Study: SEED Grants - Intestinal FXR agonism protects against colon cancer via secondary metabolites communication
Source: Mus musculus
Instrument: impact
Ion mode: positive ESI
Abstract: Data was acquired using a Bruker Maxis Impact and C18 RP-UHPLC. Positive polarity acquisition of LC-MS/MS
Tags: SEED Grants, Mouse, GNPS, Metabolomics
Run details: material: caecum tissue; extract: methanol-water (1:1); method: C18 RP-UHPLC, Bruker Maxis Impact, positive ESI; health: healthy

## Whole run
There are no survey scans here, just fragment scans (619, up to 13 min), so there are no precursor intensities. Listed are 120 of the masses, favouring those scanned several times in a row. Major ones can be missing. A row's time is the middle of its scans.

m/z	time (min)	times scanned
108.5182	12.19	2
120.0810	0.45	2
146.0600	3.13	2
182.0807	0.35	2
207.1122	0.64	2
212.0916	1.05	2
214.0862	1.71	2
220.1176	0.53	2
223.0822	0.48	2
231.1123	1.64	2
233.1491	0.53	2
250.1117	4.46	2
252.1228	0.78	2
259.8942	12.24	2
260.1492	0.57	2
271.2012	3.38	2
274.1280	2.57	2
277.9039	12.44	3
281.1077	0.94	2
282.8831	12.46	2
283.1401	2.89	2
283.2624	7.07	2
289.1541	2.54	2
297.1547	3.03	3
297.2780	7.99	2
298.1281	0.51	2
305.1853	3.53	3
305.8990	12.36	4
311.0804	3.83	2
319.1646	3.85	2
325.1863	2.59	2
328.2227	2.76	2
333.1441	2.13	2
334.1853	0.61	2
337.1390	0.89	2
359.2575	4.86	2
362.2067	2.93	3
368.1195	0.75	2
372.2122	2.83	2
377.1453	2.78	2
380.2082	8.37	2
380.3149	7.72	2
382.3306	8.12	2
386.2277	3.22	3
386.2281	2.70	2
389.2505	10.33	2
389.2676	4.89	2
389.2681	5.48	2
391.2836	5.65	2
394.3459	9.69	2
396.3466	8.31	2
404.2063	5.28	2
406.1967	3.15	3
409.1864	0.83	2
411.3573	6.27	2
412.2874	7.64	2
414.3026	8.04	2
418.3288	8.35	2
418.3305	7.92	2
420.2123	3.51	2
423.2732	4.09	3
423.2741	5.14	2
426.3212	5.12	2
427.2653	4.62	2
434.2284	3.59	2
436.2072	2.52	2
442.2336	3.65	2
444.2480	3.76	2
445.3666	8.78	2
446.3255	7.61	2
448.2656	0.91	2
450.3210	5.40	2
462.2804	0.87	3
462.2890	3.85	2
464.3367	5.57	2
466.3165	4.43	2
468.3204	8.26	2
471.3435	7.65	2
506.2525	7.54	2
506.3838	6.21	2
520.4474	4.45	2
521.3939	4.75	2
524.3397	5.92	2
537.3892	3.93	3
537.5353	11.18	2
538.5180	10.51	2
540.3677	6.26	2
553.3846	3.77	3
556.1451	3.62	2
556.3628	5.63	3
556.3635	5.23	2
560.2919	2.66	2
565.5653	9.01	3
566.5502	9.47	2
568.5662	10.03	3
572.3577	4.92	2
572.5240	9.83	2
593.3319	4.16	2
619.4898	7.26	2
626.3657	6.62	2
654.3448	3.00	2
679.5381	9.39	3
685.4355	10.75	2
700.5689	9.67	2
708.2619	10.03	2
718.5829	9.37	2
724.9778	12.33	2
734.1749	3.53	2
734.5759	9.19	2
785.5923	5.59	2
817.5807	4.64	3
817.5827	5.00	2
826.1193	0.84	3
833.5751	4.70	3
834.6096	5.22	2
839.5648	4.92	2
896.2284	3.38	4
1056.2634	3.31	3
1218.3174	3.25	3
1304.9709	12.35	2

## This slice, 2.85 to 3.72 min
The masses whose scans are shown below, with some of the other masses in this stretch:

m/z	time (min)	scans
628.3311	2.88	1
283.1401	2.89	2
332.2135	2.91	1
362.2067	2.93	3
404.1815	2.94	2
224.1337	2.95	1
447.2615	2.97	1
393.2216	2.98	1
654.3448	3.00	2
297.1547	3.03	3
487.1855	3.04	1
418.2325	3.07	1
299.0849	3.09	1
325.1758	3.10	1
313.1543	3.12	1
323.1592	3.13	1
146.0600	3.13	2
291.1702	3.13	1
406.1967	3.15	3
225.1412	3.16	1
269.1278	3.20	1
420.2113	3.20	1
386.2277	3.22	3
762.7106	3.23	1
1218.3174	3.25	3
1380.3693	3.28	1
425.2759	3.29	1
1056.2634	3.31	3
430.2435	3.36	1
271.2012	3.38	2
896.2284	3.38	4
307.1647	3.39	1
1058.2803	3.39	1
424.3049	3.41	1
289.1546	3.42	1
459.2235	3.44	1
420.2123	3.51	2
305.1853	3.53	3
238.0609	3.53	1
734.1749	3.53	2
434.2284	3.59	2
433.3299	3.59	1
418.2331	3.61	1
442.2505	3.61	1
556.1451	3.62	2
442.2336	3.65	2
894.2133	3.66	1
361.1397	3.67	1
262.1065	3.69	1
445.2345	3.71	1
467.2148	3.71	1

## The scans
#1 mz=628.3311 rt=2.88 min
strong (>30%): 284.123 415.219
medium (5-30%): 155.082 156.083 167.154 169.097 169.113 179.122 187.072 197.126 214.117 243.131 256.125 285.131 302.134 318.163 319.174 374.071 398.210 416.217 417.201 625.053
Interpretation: C27H46N7O10+; most likely C27H45N7O10 as [M+H]+. No structure assigned. A better scan would help confirm this. Confidence 0.79.
Peaks:
155.082 C7H11N2O2+
167.154 C10H19N2+
169.097 C8H13N2O2+
187.072 C8H7N6+
214.117 C7H14N6O2+•
256.125 C6H18N5O6+
284.123 C12H18N3O5+
285.131 C10H17N6O4+
302.134 C12H20N3O6+
318.163 C8H24N5O8+
415.219 C18H31N4O7+
416.217 C22H30N3O5+
417.201 C22H29N2O6+

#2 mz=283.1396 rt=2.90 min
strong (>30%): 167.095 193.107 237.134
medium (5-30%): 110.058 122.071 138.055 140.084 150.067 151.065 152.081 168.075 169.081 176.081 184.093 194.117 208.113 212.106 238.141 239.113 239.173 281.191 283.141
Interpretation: Ion formula probably C12H19N4O4+. Confidence 0.54.
Peaks:
122.071 C6H8N3+
138.055 C7H8NO2+
152.081 C7H10N3O+
167.095 C9H13NO2+•
176.081 C9H10N3O+
194.117 C11H16NO2+
237.134 C11H17N4O2+
239.113 C10H15N4O3+
283.141 precursor

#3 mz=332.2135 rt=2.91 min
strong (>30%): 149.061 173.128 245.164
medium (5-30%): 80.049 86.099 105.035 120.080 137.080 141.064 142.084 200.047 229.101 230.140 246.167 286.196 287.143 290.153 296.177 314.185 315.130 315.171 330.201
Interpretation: Fragments with one fitting formula: 120.080 C8H10N+, 80.049 C5H6N+.

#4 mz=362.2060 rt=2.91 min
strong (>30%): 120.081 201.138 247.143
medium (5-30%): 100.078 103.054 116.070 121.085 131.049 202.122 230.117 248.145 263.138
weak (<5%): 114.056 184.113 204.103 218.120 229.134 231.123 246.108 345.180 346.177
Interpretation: Tentatively Val-Phe-Pro, CC(C)C(N)C(=O)NC(Cc1ccccc1)C(=O)N1CCCC1C(=O)O or a related isomer (C19H27N3O4, [M+H]+). Confidence 0.52.
Candidates for C19H27N3O4 [M+H]+, with the chance of each:
Val-Phe-Pro, CC(C)C(N)C(=O)NC(Cc1ccccc1)C(=O)N1CCCC1C(=O)O, p=0.07
Phe-Val-Pro, CC(C)C(NC(=O)C(N)Cc1ccccc1)C(=O)N1CCCC1C(=O)O, p=0.05
none of these, p=0.88
Peaks:
103.054 C8H7+
114.056 C5H8NO2+
116.070 C5H10NO2+
120.081 C8H10N+
131.049 C9H7O+
201.138 C13H17N2+
202.122 C13H16NO+
230.117 C14H16NO2+
247.143 C14H19N2O2+
263.138 C14H19N2O3+

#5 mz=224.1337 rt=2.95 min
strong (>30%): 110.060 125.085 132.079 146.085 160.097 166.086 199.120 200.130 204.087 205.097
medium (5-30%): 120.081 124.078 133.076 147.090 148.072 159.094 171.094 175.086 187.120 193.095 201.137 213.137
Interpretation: Not annotated.

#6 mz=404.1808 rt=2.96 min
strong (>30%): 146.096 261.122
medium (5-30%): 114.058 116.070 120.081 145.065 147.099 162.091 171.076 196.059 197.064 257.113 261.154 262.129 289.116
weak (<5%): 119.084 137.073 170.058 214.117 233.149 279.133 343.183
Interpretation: Fragments with one fitting formula: 171.076 C7H11N2O3+, 146.096 C10H12N+, 120.081 C8H10N+, 116.070 C5H10NO2+.

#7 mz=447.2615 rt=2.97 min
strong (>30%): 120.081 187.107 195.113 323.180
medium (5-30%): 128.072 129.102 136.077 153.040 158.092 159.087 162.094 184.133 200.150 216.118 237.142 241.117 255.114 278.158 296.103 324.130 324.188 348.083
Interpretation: Fragments with one fitting formula: 158.092 C6H12N3O2+, 129.102 C6H13N2O+, 120.081 C8H10N+.

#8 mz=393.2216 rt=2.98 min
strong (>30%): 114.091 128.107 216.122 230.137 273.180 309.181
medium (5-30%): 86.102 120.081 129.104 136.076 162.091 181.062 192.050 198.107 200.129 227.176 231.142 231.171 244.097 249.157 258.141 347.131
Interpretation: C17H33N2O8+; most likely C17H32N2O8 as [M+H]+. No structure assigned. A better scan would help confirm this. Confidence 0.79.
Peaks:
114.091 C6H12NO+
120.081 C8H10N+
128.107 C7H14NO+
136.076 C8H10NO+
162.091 C10H12NO+
192.050 C6H10NO6+
216.122 C10H18NO4+
227.176 C12H23N2O2+
231.171 C11H23N2O3+
273.180 C13H25N2O4+
309.181 C16H25N2O4+

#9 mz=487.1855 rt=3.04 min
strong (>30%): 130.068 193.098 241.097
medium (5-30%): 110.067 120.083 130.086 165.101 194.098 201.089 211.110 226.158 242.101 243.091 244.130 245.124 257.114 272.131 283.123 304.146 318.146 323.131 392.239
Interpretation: Fragments with one fitting formula: 130.086 C6H12NO2+.

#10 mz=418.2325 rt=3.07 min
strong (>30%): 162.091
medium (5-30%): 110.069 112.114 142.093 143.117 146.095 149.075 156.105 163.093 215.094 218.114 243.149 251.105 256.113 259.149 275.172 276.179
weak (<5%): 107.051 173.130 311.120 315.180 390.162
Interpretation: C22H32N3O5+; most likely C22H31N3O5 as [M+H]+. No structure assigned. A better scan would help confirm this. Confidence 0.75.
Peaks:
143.117 C7H15N2O+
162.091 C10H12NO+
243.149 C15H19N2O+

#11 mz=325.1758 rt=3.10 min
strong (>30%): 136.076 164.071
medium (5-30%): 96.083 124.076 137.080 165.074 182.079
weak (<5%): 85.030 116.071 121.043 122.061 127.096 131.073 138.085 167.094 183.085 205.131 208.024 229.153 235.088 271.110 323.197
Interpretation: C16H25N2O5+; most likely C16H24N2O5 as [M+H]+. No structure assigned. A better scan would help confirm this. Confidence 0.73.
Peaks:
116.071 C5H10NO2+
124.076 C7H10NO+
136.076 C8H10NO+
164.071 C9H10NO2+

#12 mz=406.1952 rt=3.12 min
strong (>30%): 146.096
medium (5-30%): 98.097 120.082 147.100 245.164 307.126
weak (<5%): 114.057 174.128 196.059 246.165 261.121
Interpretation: Ion formula probably C20H28N3O6+. Confidence 0.62.
Peaks:
146.096 C10H12N+
174.128 C12H16N+
245.164 C15H21N2O+

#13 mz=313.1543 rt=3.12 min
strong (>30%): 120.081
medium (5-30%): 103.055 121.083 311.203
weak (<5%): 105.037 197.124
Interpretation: [M+H]+ of C18H20N2O3; probably Phe-Phe, NC(Cc1ccccc1)C(=O)NC(Cc1ccccc1)C(=O)O or a near isomer. A better scan would help confirm this. Confidence 0.78.
Peaks:
103.055 C8H7+
120.081 C8H10N+

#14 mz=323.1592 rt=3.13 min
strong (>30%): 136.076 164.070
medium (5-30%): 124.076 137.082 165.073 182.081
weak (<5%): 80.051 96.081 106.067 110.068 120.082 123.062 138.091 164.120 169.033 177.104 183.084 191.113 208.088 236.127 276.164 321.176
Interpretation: Ion formula C16H23N2O5+; adduct and structure open. Confidence 0.98.
Peaks:
96.081 C6H10N+
124.076 C7H10NO+
136.076 C8H10NO+
164.070 C9H10NO2+
182.081 C9H12NO3+

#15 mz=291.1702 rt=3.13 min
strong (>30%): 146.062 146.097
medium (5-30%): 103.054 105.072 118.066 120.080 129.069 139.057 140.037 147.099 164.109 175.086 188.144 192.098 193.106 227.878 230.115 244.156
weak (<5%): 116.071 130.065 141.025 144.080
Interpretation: Ion formula probably C16H23N2O3+.

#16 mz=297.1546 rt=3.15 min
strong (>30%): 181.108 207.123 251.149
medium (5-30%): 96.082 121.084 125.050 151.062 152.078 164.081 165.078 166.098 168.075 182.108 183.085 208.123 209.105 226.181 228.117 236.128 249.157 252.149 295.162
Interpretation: Neutral losses: CH2O2 to 251.149.

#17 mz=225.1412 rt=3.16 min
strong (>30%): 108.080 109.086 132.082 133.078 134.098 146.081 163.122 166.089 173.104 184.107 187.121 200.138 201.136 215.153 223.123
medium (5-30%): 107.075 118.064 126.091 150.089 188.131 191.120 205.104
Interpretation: Fragments with one fitting formula: 163.122 C10H15N2+, 108.080 C7H10N+.

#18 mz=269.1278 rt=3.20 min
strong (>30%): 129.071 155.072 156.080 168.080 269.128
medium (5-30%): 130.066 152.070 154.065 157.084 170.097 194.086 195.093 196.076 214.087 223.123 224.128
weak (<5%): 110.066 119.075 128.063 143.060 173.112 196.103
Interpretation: C16H17N2O2+; most likely C16H16N2O2 as [M+H]+. No structure assigned. Confidence 0.86.
Candidates for C16H16N2O2 [M+H]+, with the chance of each:
Lysergic acid, CN1CC(C(=O)O)C=C2c3cccc4[nH]cc(c34)CC21, p=0.08
CN1CC2CC3(OC2=O)c2cccc4[nH]cc(c24)CC13, p=0.07
CC12CCC(=O)N1C(C=O)Cc1c2[nH]c2ccccc12, p=0.03
none of these, p=0.82
Peaks:
130.066 C9H8N+
143.060 C9H7N2+
152.070 C8H10NO2+
154.065 C11H8N+
155.072 C11H9N+•
156.080 C11H10N+
168.080 C12H10N+
170.097 C12H12N+
196.076 C13H10NO+
223.123 C15H15N2+
269.128 precursor

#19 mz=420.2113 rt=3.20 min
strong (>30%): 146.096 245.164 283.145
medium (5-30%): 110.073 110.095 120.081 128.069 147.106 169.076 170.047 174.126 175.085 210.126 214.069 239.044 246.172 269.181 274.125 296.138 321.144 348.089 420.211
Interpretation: Fragments with one fitting formula: 146.096 C10H12N+, 120.081 C8H10N+.

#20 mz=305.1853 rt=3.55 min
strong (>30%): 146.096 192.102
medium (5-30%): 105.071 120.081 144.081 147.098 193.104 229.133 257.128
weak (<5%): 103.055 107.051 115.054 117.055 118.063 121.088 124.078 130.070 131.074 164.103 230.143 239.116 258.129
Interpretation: C17H25N2O3+; most likely C17H24N2O3 as [M+H]+. No structure assigned. Confidence 0.91. Class: Carboxylic acids and derivatives.
Candidates for C17H24N2O3 [M+H]+, with the chance of each:
CC(NC(Cc1ccccc1)C(=O)O)C(=O)NC1CCCC1 (in silico), p=0.18
none of these, p=0.82
Peaks:
120.081 C8H10N+
144.081 C10H10N+
146.096 C10H12N+
192.102 C11H14NO2+
229.133 C14H17N2O+
257.128 C15H17N2O2+

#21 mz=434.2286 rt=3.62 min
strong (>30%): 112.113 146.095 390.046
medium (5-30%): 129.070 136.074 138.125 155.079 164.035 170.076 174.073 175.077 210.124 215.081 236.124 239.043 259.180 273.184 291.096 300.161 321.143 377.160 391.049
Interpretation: Fragments with one fitting formula: 129.070 C10H9+.

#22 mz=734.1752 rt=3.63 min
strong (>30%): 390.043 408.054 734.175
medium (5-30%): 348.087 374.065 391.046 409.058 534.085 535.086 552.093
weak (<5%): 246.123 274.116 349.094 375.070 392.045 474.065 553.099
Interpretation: Unassigned.

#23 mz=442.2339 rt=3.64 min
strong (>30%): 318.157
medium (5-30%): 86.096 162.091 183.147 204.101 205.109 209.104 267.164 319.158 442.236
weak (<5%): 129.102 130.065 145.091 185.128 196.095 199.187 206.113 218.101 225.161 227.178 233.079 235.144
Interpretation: Ion formula probably C24H32N3O5+. A better scan would help confirm this. Confidence 0.83.
Candidates for C24H31N3O5 [M+H]+, with the chance of each:
Phe-Tyr-Leu, CC(C)CC(NC(=O)C(Cc1ccc(O)cc1)NC(=O)C(N)Cc1ccccc1)C(=O)O, p=0.11
Tyr-Phe-Leu, CC(C)CC(NC(=O)C(Cc1ccccc1)NC(=O)C(N)Cc1ccc(O)cc1)C(=O)O, p=0.11
Tyr-Phe-Ile, CCC(C)C(NC(=O)C(Cc1ccccc1)NC(=O)C(N)Cc1ccc(O)cc1)C(=O)O, p=0.06
Phe-Tyr-Ile, CCC(C)C(NC(=O)C(Cc1ccc(O)cc1)NC(=O)C(N)Cc1ccccc1)C(=O)O, p=0.05
Phe-Leu-Tyr, CC(C)CC(NC(=O)C(N)Cc1ccccc1)C(=O)NC(Cc1ccc(O)cc1)C(=O)O, p=0.04
none of these, p=0.63
Peaks:
86.096 C5H12N+
162.091 C10H12NO+
185.128 C9H17N2O2+
204.101 C12H14NO2+
205.109 C12H15NO2+•
235.144 C13H19N2O2+
318.157 C17H22N2O4+•
442.236 precursor

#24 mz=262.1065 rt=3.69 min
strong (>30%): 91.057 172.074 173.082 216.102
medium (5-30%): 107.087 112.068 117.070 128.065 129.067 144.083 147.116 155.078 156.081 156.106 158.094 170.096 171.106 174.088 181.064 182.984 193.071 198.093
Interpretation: Ion formula C14H16NO4+; adduct and structure open. Confidence 0.93.
Peaks:
117.070 C9H9+
147.116 C11H15+
156.081 C11H10N+
170.096 C12H12N+
173.082 C11H11NO+•
181.064 C13H9O+
216.102 C13H14NO2+

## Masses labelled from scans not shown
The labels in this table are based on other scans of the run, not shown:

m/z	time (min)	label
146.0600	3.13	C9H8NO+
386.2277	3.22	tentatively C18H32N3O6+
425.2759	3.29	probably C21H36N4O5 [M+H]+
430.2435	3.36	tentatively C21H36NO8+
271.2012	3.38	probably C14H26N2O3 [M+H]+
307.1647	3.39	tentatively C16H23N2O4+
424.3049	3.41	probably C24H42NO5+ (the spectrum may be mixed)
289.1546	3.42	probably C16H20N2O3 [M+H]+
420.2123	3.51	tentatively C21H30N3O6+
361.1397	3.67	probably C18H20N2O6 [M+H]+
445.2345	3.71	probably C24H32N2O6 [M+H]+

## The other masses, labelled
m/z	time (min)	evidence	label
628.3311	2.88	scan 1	probably C27H45N7O10 [M+H]+
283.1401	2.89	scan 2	tentatively C12H19N4O4+
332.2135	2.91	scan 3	unknown
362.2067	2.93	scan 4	tentatively Val-Phe-Pro or an isomer, C19H27N3O4 [M+H]+
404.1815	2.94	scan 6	unknown
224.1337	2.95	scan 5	unknown
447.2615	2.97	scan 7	unknown
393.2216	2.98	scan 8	probably C17H32N2O8 [M+H]+
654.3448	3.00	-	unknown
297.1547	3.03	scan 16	unknown
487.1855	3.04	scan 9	unknown
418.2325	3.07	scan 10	probably C22H31N3O5 [M+H]+
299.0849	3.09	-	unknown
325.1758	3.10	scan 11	probably C16H24N2O5 [M+H]+
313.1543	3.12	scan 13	likely Phe-Phe or an isomer, C18H20N2O3 [M+H]+
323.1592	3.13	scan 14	C16H23N2O5+
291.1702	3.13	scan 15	tentatively C16H23N2O3+
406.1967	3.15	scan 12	tentatively C20H28N3O6+
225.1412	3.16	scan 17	unknown
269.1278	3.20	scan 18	probably C16H16N2O2 [M+H]+
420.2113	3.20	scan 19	unknown
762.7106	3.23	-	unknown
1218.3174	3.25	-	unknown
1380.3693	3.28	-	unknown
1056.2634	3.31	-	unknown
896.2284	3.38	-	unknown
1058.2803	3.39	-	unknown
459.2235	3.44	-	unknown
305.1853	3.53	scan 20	probably C17H24N2O3 [M+H]+
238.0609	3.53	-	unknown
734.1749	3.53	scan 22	unknown
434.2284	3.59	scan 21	unknown
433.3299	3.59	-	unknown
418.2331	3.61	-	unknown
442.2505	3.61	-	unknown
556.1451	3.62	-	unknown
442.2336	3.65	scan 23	tentatively C24H32N3O5+
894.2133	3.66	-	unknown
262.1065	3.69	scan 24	C14H16NO4+
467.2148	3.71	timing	probably [M+Na]+ of the molecule that gives 445.2345 (C24H32N2O6)

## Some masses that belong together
- At 3.71 min, 2 masses probably come from one molecule, C24H32N2O6: 445.2345 [M+H]+ and 467.2148 [M+Na]+.